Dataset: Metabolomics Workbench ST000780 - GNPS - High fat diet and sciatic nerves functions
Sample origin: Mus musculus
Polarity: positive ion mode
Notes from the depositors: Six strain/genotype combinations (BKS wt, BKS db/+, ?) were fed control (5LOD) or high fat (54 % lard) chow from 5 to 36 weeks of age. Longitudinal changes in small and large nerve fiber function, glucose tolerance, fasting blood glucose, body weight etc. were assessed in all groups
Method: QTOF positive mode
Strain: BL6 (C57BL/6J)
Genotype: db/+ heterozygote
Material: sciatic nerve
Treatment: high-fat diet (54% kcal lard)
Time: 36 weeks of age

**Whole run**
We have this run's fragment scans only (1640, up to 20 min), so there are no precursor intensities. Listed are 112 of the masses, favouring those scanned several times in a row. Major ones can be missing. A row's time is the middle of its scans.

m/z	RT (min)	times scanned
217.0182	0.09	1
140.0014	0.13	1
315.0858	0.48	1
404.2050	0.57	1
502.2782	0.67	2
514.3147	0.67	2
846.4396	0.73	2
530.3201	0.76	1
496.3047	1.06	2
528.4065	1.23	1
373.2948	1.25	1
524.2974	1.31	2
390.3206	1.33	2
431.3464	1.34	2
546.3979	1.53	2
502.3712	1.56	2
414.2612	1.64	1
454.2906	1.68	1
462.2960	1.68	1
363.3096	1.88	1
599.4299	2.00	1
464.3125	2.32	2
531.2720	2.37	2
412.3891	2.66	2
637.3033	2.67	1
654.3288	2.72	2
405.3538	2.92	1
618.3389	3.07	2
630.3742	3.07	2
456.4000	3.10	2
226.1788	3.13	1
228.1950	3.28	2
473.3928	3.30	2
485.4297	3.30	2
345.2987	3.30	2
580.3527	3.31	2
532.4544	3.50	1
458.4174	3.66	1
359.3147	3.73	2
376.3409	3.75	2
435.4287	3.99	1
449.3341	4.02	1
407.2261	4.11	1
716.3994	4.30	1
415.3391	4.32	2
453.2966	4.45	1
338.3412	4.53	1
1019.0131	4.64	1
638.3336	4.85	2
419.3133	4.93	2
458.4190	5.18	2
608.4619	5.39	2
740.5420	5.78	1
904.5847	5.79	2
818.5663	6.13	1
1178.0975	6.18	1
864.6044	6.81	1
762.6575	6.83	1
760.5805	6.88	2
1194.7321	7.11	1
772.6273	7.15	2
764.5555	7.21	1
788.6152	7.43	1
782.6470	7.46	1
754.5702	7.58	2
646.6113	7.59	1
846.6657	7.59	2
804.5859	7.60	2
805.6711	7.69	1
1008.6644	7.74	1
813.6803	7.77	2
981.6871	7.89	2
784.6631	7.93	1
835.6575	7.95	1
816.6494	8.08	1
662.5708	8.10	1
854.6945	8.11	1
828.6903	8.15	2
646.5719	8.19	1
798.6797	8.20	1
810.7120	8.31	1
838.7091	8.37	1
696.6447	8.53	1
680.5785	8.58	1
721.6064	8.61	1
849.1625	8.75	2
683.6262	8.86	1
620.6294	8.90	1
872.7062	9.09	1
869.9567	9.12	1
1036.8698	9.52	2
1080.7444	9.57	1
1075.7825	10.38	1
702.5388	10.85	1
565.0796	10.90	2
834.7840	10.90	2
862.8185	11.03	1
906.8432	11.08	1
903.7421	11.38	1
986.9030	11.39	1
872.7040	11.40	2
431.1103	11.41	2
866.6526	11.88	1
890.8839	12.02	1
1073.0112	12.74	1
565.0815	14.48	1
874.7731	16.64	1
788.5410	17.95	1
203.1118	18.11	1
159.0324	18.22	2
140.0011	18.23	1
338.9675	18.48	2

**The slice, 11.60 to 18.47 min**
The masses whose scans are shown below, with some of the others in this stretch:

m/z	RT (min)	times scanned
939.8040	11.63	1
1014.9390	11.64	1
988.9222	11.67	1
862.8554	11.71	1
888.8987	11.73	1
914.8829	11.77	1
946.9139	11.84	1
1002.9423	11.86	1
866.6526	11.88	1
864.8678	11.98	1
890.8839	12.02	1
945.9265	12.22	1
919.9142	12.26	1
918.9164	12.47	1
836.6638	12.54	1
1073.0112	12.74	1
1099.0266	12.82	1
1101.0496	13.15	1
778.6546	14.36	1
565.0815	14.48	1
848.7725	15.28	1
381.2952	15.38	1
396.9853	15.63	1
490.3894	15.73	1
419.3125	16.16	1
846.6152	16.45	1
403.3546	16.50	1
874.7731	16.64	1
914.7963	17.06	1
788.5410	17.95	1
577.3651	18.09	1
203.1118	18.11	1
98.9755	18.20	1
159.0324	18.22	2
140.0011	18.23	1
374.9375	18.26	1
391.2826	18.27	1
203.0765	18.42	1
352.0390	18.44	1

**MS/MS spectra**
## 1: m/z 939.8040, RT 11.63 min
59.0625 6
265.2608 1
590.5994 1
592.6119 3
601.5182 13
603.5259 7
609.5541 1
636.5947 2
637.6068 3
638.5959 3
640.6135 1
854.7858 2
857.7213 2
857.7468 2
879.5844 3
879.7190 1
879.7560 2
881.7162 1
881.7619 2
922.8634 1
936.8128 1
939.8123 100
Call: Best ion formula, uncertain: C59H107N2O6+. Another ion of the same compound would help confirm this.

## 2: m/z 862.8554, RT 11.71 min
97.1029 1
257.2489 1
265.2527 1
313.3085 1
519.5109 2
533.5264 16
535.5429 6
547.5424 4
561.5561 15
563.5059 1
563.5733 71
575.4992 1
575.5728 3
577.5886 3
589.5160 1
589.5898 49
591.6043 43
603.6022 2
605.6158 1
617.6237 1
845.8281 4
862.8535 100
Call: Peaks explained: 589.5898 C40H77O2+, 563.5733 C38H75O2+. Ion C56H112NO4+; neutral C56H108O4, RDBE 3; structure open.

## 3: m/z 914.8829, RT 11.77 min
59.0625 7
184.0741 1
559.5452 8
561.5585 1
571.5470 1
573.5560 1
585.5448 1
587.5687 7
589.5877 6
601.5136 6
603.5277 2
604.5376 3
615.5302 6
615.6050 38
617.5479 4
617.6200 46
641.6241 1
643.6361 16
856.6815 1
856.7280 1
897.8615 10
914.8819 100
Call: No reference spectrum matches. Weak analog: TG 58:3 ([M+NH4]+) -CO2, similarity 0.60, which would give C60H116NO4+. No formula scored well. Neutral losses: NH3 to 897.8615.

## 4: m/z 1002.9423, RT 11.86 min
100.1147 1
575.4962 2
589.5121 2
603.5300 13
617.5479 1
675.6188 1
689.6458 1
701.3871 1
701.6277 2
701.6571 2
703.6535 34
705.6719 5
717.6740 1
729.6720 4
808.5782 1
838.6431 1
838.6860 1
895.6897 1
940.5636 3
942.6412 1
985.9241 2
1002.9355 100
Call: Fragment formulas: 985.9241 C64H121O6+, 729.6720 C48H89O4+, 705.6719 C46H89O4+. Composition C64H124NO6+; not identified further. Likely class: Glycerolipids.

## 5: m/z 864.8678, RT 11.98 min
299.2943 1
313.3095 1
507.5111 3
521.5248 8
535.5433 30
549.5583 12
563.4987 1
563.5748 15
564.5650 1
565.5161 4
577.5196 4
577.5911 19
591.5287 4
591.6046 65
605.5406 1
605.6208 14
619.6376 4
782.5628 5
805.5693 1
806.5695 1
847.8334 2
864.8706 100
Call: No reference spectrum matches. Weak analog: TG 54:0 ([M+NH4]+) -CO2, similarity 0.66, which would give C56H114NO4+. No formula scored well.

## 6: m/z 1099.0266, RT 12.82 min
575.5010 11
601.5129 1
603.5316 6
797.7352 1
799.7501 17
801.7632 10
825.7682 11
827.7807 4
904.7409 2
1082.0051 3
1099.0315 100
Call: Fragment formulas: 1082.0051 C71H133O6+, 827.7807 C55H103O4+, 825.7682 C55H101O4+, 799.7501 C53H99O4+, 797.7352 C53H97O4+. Composition C71H136NO6+; not identified further. Likely class: Glycerolipids.

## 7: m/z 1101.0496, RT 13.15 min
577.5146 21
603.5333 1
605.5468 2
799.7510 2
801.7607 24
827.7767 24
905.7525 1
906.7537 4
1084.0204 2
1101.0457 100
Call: Assigned ions: 1084.0204 C71H135O6+, 799.7510 C53H99O4+. Composition C71H138NO6+; not identified further. Likely class: Glycerolipids.

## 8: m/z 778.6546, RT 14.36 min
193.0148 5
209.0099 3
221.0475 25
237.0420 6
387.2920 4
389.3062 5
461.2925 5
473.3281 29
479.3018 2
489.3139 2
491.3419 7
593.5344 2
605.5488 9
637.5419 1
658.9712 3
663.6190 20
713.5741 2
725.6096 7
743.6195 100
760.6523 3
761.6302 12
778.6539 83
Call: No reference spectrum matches. No formula scored well. Neutral losses: NH3 to 761.6302, H2O + NH3 to 743.6195.

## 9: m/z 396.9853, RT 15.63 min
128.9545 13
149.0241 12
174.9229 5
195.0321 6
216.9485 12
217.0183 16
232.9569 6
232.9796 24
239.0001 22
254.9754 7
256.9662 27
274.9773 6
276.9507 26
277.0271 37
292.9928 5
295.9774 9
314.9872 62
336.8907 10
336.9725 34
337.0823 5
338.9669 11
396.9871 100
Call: Reads as inorganic or metal-containing ion.

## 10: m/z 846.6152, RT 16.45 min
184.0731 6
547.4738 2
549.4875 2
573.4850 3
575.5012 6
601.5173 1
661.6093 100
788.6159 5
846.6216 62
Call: Fragment formulas: 788.6159 C44H87NO8P+, 575.5012 C37H67O4+. PS 40:1, C46H88NO10P, [M+H]+; phosphatidylserine by its class-specific fragments.

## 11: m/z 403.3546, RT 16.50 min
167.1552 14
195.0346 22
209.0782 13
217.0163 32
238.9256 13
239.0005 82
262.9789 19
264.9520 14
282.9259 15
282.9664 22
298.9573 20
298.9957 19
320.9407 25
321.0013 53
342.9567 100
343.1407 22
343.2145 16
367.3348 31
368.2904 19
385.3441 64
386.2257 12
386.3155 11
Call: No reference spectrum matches. No formula scored well. Neutral losses: 2 H2O to 367.3348. Low-mass fragments fit 167.1552 C10H19N2+.

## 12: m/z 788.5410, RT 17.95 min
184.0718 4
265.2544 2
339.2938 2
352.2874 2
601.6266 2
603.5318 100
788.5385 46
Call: phosphatidylserine; PS 36:2; C42H78NO10P; [M+H]+.

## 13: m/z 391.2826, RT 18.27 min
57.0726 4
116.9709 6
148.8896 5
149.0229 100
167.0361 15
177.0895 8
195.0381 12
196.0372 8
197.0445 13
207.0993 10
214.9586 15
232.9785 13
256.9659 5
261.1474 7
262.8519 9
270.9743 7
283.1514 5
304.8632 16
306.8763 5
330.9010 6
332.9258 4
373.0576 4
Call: Peaks explained: 261.1474 C16H21O3+, 149.0229 C8H5O3+. Ion C24H39O4+, likely [M+H]+ of C24H38O4; structure open. Likely class: Benzene and substituted derivatives.
Candidates for C24H38O4 [M+H]+, with the chance of each: Dioctyl Phthalate, CCCCCCCCOC(=O)c1ccccc1C(=O)OCCCCCCCC: 6%; 2-hexadecoxycarbonylbenzoic acid, CCCCCCCCCCCCCCCCOC(=O)c1ccccc1C(=O)O: 5%; 1-O-heptyl 2-O-nonyl benzene-1,2-dicarboxylate, CCCCCCCCCOC(=O)c1ccccc1C(=O)OCCCCCCC: 4%; none of these: 85%

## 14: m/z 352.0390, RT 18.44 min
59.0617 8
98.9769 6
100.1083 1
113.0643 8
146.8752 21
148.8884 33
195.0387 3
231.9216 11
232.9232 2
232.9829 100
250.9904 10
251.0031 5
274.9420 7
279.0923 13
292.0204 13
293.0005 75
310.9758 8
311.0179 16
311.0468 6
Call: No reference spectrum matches. No formula scored well. Neutral losses: C2H4O2 to 292.0204. Low-mass fragments fit 59.0617 C2H7N2+.

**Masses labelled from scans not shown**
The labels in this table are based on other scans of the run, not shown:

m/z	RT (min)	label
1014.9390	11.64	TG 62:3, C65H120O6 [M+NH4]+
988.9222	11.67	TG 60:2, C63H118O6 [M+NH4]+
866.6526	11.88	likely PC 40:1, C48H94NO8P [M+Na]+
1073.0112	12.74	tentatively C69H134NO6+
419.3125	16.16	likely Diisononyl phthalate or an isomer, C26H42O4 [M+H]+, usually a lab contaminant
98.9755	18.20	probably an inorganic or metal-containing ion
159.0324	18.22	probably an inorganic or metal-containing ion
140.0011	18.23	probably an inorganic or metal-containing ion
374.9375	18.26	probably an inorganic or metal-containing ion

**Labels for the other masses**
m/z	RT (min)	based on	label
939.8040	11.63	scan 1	tentatively C59H107N2O6+
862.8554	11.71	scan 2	C56H112NO4+
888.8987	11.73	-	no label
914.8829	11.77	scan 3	no label
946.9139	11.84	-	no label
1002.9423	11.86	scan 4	C64H124NO6+
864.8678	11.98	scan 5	no label
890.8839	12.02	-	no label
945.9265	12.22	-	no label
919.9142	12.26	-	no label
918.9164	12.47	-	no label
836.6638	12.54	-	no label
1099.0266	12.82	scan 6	C71H136NO6+
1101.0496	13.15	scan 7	C71H138NO6+
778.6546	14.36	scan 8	no label
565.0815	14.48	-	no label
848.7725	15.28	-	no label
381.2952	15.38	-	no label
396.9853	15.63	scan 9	probably an inorganic or metal-containing ion
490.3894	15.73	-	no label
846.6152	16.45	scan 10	PS 40:1, C46H88NO10P [M+H]+
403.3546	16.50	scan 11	no label
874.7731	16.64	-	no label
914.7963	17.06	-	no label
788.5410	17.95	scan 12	PS 36:2, C42H78NO10P [M+H]+
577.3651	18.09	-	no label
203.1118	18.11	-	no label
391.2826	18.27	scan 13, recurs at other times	probably C24H38O4 [M+H]+ (perhaps background, or a peak's tail)
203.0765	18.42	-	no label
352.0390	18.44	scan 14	no label